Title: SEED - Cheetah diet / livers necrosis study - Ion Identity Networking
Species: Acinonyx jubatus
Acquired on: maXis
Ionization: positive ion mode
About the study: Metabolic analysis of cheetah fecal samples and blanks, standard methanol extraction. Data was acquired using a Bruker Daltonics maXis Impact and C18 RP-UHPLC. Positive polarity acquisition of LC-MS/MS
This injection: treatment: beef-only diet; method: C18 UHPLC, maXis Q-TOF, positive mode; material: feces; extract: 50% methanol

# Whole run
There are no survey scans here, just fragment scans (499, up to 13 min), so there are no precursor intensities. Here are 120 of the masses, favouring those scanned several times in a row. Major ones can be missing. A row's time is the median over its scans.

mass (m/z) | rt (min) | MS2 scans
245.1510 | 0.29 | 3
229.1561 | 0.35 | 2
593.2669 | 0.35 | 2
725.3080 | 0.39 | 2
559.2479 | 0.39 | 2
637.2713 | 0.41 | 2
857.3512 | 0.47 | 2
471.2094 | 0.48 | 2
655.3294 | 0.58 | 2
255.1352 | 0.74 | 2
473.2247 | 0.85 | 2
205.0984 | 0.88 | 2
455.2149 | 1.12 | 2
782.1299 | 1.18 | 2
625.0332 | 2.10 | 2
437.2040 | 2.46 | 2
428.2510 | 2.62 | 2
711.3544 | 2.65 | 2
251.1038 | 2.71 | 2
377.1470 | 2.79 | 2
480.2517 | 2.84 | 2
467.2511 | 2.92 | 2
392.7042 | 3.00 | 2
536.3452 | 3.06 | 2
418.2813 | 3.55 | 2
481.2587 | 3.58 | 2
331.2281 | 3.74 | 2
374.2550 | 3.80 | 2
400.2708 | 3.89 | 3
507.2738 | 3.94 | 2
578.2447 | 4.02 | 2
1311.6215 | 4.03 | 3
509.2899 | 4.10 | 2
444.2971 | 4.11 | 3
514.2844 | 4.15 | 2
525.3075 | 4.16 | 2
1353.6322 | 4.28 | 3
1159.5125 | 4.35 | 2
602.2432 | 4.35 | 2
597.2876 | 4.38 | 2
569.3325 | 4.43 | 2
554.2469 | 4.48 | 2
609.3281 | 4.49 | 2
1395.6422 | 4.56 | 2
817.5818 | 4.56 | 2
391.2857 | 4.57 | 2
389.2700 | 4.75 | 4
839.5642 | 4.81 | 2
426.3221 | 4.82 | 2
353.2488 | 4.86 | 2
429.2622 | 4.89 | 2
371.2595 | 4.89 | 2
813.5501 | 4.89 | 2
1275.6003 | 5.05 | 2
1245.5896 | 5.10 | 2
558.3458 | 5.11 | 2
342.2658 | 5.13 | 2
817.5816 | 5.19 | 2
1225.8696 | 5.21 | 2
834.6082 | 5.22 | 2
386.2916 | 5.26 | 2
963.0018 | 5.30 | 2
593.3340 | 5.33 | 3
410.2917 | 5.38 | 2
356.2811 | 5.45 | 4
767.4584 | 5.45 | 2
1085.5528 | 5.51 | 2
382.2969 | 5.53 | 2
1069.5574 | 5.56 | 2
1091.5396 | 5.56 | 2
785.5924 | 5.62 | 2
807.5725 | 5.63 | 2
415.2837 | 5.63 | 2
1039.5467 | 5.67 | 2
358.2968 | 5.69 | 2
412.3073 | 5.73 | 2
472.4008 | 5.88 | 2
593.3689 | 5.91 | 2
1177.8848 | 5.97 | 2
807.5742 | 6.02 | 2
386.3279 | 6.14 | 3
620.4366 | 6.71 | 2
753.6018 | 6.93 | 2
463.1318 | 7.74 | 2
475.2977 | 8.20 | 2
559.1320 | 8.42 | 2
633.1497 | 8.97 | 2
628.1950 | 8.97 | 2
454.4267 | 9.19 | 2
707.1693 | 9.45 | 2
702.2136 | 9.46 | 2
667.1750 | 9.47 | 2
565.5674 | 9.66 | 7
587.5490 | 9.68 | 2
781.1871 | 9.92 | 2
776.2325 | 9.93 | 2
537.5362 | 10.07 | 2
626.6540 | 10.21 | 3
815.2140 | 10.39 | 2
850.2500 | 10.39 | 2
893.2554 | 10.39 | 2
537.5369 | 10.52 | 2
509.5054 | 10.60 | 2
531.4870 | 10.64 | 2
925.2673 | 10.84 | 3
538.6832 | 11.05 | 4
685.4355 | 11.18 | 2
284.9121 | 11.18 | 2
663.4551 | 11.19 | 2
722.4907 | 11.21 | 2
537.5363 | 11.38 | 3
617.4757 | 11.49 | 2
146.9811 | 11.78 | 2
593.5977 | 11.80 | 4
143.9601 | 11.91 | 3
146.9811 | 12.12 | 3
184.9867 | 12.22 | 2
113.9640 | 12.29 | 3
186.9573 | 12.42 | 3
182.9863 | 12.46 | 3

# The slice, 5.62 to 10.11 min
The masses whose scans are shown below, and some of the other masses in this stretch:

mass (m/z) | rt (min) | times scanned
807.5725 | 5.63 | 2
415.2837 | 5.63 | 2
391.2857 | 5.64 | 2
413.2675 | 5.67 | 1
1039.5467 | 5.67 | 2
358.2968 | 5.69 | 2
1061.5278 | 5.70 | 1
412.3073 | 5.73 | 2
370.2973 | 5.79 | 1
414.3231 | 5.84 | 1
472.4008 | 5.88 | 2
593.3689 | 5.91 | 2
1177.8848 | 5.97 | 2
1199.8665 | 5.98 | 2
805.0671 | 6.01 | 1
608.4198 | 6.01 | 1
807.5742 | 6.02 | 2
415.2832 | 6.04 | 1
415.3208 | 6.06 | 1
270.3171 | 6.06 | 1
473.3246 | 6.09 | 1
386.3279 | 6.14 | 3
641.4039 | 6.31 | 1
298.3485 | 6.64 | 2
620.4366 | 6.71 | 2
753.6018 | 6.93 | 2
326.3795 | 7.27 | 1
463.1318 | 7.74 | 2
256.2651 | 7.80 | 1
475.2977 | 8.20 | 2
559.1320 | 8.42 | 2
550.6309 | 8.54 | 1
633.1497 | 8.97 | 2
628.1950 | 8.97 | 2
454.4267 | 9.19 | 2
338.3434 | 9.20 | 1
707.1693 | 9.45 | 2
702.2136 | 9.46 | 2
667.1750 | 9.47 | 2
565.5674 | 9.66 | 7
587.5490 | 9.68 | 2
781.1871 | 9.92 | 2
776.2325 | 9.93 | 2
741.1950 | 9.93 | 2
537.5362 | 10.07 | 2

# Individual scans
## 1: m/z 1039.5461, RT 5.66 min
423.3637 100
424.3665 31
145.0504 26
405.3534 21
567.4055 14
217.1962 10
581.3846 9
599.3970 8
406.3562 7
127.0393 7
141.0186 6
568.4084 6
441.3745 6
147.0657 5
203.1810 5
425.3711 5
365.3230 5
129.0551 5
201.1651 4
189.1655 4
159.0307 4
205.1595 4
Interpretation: Likely 3-Rha(1-2)Ara(1-2)GluA-22-DDMP Soyasaponenol B (NMR), CC1=C(O)C(=O)CC(OC2CC(C)(C)CC3C4=CCC5C6(C)CCC(OC7OC(C(=O)O)C(O)C(O)C7OC7OCC(O)C(O)C7OC7OC(C)C(O)C(O)C7O)C(C)(CO)C6CCC5(C)C4(C)CCC23C)O1 or a close isomer (C53H82O20, [M+H]+).
Assigned peaks: 581.3846 = C36H53O6+; 441.3745 = C30H49O2+; 423.3637 = C30H47O+; 405.3534 = C30H45+; 365.3230 = C27H41+; 217.1962 = C16H25+; 203.1810 = C15H23+; 201.1651 = C15H21+; 147.0657 = C6H11O4+; 145.0504 = C6H9O4+; 141.0186 = C6H5O4+; 129.0551 = C6H9O3+; 127.0393 = C6H7O3+

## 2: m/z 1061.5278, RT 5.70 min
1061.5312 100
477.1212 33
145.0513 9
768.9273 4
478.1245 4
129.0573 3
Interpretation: Elutes with scan 1, and the two masses fit one molecule, C53H82O20, as [M+H]+ there and [M+Na]+ here. [M+Na]+ of C53H82O20; a weak lead is 3-Rha(1-2)Ara(1-2)GluA-22-DDMP Soyasaponenol B (NMR), CC1=C(O)C(=O)CC(OC2CC(C)(C)CC3C4=CCC5C6(C)CCC(OC7OC(C(=O)O)C(O)C(O)C7OC7OCC(O)C(O)C7OC7OC(C)C(O)C(O)C7O)C(C)(CO)C6CCC5(C)C4(C)CCC23C)O1 or something close to it. A better scan would help confirm this.
Chance of each structure for C53H82O20 [M+Na]+: 0.34 3-Rha(1-2)Ara(1-2)GluA-22-DDMP Soyasaponenol B (NMR), CC1=C(O)C(=O)CC(OC2CC(C)(C)CC3C4=CCC5C6(C)CCC(OC7OC(C(=O)O)C(O)C(O)C7OC7OCC(O)C(O)C7OC7OC(C)C(O)C(O)C7O)C(C)(CO)C6CCC5(C)C4(C)CCC23C)O1; 0.66 not listed
Assigned peaks: 1061.5312 = precursor; 145.0513 = C6H9O4+

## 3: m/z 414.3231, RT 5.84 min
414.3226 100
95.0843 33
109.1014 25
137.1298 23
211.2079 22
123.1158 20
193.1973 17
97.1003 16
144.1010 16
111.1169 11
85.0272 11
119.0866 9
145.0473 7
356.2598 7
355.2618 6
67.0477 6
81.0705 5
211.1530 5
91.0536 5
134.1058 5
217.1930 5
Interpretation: Tentatively the lipid CAR 16:1;O (C23H43NO5, [M+H]+).
Assigned peaks: 414.3226 = precursor; 211.2079 = C14H27O+; 193.1973 = C14H25+; 144.1010 = C7H14NO2+; 123.1158 = C9H15+; 119.0866 = C9H11+; 111.1169 = C8H15+; 109.1014 = C8H13+; 97.1003 = C7H13+; 95.0843 = C7H11+; 91.0536 = C7H7+; 85.0272 = C4H5O2+; 81.0705 = C6H9+

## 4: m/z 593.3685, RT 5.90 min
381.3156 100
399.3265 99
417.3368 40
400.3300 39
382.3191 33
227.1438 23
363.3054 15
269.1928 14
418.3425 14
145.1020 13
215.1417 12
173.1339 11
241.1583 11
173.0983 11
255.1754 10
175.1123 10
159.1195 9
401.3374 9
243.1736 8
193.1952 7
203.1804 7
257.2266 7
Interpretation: Likely formula C33H52O9 ([M+H]+, ion C33H53O9+).
Assigned peaks: 417.3368 = C27H45O3+ (C6H8O6 lost); 399.3265 = C27H43O2+ (C6H10O7 lost); 381.3156 = C27H41O+; 363.3054 = C27H39+; 269.1928 = C19H25O+; 257.2266 = C19H29+; 255.1754 = C18H23O+; 243.1736 = C17H23O+; 241.1583 = C17H21O+; 227.1438 = C16H19O+; 203.1804 = C15H23+; 193.1952 = C14H25+; 175.1123 = C12H15O+; 173.1339 = C13H17+; 173.0983 = C12H13O+; 145.1020 = C11H13+

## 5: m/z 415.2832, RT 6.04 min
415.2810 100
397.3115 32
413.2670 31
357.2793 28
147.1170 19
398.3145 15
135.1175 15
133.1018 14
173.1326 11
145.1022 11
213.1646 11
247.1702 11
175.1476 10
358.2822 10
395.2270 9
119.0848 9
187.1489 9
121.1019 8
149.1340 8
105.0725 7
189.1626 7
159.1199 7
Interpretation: The ion is C24H40NaO4+.
Assigned peaks: 415.2810 = precursor; 187.1489 = C14H19+; 149.1340 = C11H17+; 147.1170 = C11H15+; 145.1022 = C11H13+; 135.1175 = C10H15+; 133.1018 = C10H13+; 121.1019 = C9H13+

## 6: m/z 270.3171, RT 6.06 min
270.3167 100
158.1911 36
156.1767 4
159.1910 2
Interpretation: Likely Dimethyldioctylammonium, CCCCCCCC[N+](C)(C)CCCCCCCC (C18H40N, [M]+). Likely class: Organonitrogen compounds.
Chance of each structure for C18H40N [M]+: 0.83 Dimethyldioctylammonium, CCCCCCCC[N+](C)(C)CCCCCCCC; 0.17 not listed
Assigned peaks: 270.3167 = precursor; 158.1911 = C10H24N+ (C8H16 lost); 156.1767 = C10H22N+ (C8H18 lost)

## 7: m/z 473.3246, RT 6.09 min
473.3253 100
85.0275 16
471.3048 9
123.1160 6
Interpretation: Likely trihydroxycholestanoic acid, CC(CCCC(C)C1CCC2C3C(O)CC4CC(O)CCC4(C)C3CC(O)C12C)C(=O)O or a close isomer (C27H46O5, [M+Na]+). A better scan would help confirm this.
Chance of each structure for C27H46O5 [M+Na]+: 0.13 trihydroxycholestanoic acid, CC(CCCC(C)C1CCC2C3C(O)CC4CC(O)CCC4(C)C3CC(O)C12C)C(=O)O; 0.04 CCC1C(O)C2C(CC(O)C3(C)C(C(C)CC(C)C(=O)O)CCC23)C2(C)CCC(O)CC12; 0.83 not listed

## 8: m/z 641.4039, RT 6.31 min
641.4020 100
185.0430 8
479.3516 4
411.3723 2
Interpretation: Ion formula probably C36H58NaO8+.
Assigned peaks: 641.4020 = precursor; 479.3516 = C30H48NaO3+ (C6H10O5 lost); 185.0430 = C6H10NaO5+

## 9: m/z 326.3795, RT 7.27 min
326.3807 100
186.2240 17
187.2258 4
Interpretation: Didecyl-dimethylammonium, CCCCCCCCCC[N+](C)(C)CCCCCCCCCC or a close isomer (C22H48N, [M]+).
Assigned peaks: 326.3807 = precursor; 186.2240 = C12H28N+ (C10H20 lost)

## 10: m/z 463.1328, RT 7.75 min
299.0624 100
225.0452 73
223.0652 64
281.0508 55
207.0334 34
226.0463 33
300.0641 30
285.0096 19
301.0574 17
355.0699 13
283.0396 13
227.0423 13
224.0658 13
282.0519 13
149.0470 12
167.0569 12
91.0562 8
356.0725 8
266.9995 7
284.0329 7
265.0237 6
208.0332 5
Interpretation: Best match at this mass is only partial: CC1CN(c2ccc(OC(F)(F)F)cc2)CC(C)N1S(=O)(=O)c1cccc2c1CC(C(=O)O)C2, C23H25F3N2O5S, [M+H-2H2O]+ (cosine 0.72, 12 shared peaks).

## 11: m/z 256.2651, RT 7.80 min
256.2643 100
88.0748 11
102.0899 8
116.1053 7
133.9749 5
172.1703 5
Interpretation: Likely formula C16H33NO ([M+H]+, ion C16H34NO+).

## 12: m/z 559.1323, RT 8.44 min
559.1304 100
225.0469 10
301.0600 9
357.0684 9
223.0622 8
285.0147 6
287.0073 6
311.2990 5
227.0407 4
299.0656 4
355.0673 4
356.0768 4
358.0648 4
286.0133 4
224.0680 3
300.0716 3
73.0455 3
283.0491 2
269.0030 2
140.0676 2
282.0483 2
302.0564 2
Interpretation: Likely siloxane background ion. A better scan would help confirm this.

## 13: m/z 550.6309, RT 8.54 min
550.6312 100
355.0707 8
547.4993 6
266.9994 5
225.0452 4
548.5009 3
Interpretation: The ion is C38H80N+.

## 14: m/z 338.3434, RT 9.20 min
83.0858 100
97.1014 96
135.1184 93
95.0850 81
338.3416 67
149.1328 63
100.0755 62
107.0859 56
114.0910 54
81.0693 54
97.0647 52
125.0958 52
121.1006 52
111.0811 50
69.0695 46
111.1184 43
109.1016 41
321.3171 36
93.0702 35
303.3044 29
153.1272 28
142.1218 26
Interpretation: Likely formula C22H43NO ([M+H]+, ion C22H44NO+). Likely class: Fatty Acyls.
Assigned peaks: 338.3416 = precursor; 321.3171 = C22H41O+ (NH3 lost); 303.3044 = C22H39+ (H2O + NH3 lost); 153.1272 = C10H17O+ (C12H27N lost); 149.1328 = C11H17+; 142.1218 = C8H16NO+ (C14H28 lost); 135.1184 = C10H15+; 125.0958 = C8H13O+; 121.1006 = C9H13+; 114.0910 = C6H12NO+; 111.1184 = C8H15+; 111.0811 = C7H11O+; 109.1016 = C8H13+; 107.0859 = C8H11+; 100.0755 = C5H10NO+; 97.1014 = C7H13+; 97.0647 = C6H9O+; 95.0850 = C7H11+; 93.0702 = C7H9+; 83.0858 = C6H11+; 81.0693 = C6H9+; 69.0695 = C5H9+

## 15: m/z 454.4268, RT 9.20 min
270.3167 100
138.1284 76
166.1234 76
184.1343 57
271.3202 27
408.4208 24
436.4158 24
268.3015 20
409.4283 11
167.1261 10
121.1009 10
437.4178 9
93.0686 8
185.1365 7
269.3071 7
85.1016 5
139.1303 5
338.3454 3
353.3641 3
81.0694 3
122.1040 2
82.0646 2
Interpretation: [M+H]+ of C28H55NO3; a weak lead is 10-(octadecylamino)-10-oxodecanoic acid, CCCCCCCCCCCCCCCCCCNC(=O)CCCCCCCCC(=O)O or something close to it. Likely class: Fatty Acyls.
Assigned peaks: 436.4158 = C28H54NO2+ (H2O lost); 408.4208 = C27H54NO+ (CH2O2 lost); 270.3167 = C18H40N+ (C10H16O3 lost); 268.3015 = C18H38N+ (C10H18O3 lost); 184.1343 = C10H18NO2+; 166.1234 = C10H16NO+; 138.1284 = C9H16N+; 121.1009 = C9H13+; 85.1016 = C6H13+

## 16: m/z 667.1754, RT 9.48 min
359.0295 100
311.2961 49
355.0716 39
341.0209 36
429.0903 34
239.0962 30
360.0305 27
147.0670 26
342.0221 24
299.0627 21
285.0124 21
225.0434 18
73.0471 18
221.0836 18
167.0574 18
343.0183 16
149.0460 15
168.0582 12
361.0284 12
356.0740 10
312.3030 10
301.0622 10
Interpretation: Likely siloxane background ion.

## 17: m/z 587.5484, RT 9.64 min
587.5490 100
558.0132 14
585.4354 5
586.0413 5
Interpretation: The ion is C36H72N2NaO2+. This ion alone may not settle the call.

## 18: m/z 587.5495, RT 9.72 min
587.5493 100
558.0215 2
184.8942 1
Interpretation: The ion is C36H72N2NaO2+. This ion alone may not settle the call.

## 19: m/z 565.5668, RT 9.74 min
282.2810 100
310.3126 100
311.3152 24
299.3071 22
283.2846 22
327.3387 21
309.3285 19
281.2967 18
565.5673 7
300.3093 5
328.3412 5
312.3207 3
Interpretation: Likely N-[2-(hexadecanoylamino)ethyl]octadecanamide, CCCCCCCCCCCCCCCCCC(=O)NCCNC(=O)CCCCCCCCCCCCCCC or a close isomer (C36H72N2O2, [M+H]+).
Assigned peaks: 565.5673 = precursor; 327.3387 = C20H43N2O+; 310.3126 = C20H40NO+; 309.3285 = C20H41N2+; 299.3071 = C18H39N2O+; 282.2810 = C18H36NO+; 281.2967 = C18H37N2+

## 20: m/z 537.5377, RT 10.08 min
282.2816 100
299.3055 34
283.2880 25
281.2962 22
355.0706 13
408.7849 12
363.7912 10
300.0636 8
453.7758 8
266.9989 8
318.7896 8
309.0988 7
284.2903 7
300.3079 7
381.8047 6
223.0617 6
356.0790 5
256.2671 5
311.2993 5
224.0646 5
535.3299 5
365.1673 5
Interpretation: [M+H]+ of C34H68N2O2; a weak lead is N-[2-(hexadecanoylamino)ethyl]hexadecanamide, CCCCCCCCCCCCCCCC(=O)NCCNC(=O)CCCCCCCCCCCCCCC or something close to it.
Assigned peaks: 311.2993 = C20H39O2+; 299.3055 = C18H39N2O+; 282.2816 = C18H36NO+; 281.2962 = C18H37N2+; 256.2671 = C16H34NO+

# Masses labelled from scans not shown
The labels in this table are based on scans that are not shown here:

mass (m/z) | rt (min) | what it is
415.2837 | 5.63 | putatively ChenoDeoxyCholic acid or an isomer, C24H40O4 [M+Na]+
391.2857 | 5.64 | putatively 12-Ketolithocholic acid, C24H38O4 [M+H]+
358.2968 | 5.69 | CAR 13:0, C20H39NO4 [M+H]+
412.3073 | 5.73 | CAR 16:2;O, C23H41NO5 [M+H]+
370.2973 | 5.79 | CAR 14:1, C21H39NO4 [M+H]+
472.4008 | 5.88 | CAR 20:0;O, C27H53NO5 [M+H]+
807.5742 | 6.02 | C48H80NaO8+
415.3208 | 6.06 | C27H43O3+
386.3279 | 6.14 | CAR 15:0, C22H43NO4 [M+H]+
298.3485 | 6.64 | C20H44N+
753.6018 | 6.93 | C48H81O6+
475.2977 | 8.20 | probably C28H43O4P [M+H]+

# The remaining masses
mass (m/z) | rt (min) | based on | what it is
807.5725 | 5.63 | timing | probably [2M+Na]+ of the molecule that gives 415.2837 (putatively ChenoDeoxyCholic acid or an isomer)
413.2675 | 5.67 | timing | probably [M+Na]+ of the molecule that gives 391.2857 (putatively 12-Ketolithocholic acid)
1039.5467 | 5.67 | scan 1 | likely 3-Rha(1-2)Ara(1-2)GluA-22-DDMP Soyasaponenol B (NMR) or an isomer, C53H82O20 [M+H]+
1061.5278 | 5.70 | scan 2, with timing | probably [M+Na]+ of the molecule that gives 1039.5467 (C53H82O20)
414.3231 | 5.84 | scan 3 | tentatively CAR 16:1;O, C23H43NO5 [M+H]+
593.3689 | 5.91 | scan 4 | probably C33H52O9 [M+H]+
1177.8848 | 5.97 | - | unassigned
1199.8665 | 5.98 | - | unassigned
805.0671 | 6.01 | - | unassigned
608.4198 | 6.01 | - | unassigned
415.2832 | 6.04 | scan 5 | C24H40NaO4+
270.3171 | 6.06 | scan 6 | likely Dimethyldioctylammonium, C18H40N [M]+, usually a lab contaminant
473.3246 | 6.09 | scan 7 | likely trihydroxycholestanoic acid or an isomer, C27H46O5 [M+Na]+
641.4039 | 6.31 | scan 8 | tentatively C36H58NaO8+
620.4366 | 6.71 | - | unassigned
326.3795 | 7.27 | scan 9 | Didecyl-dimethylammonium or an isomer, C22H48N [M]+, usually a lab contaminant
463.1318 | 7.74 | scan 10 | unassigned
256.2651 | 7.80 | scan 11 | probably C16H33NO [M+H]+
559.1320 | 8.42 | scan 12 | probably a siloxane background ion
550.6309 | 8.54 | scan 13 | probably C38H80N+
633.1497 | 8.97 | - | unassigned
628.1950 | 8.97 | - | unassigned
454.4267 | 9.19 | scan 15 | tentatively 10-(octadecylamino)-10-oxodecanoic acid or an isomer, C28H55NO3 [M+H]+, usually a lab contaminant
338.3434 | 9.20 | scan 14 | probably C22H43NO [M+H]+
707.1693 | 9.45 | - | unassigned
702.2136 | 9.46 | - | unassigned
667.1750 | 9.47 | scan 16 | probably a siloxane background ion
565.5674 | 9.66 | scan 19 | likely N-[2-(hexadecanoylamino)ethyl]octadecanamide or an isomer, C36H72N2O2 [M+H]+, usually a lab contaminant
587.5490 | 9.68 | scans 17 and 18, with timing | probably [M+Na]+ of the molecule that gives 565.5674 (likely N-[2-(hexadecanoylamino)ethyl]octadecanamide or an isomer), usually a lab contaminant
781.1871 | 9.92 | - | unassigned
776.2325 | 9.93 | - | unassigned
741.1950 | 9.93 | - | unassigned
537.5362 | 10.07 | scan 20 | tentatively N-[2-(hexadecanoylamino)ethyl]hexadecanamide or an isomer, C34H68N2O2 [M+H]+, usually a lab contaminant

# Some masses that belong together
- At 5.63 min, 2 masses probably come from one molecule, putatively ChenoDeoxyCholic acid or an isomer (C24H40O4): 415.2837 [M+Na]+ and 807.5725 [2M+Na]+.
- At 5.64 min, 2 masses probably come from one molecule, putatively 12-Ketolithocholic acid (C24H38O4): 391.2857 [M+H]+ and 413.2675 [M+Na]+.
- At 5.67 min, 2 masses probably come from one molecule, likely 3-Rha(1-2)Ara(1-2)GluA-22-DDMP Soyasaponenol B (NMR) or an isomer (C53H82O20): 1039.5467 [M+H]+ and 1061.5278 [M+Na]+.
- At 9.66 min, 2 masses probably come from one molecule, likely N-[2-(hexadecanoylamino)ethyl]octadecanamide or an isomer (C36H72N2O2), usually a lab contaminant: 565.5674 [M+H]+ and 587.5490 [M+Na]+.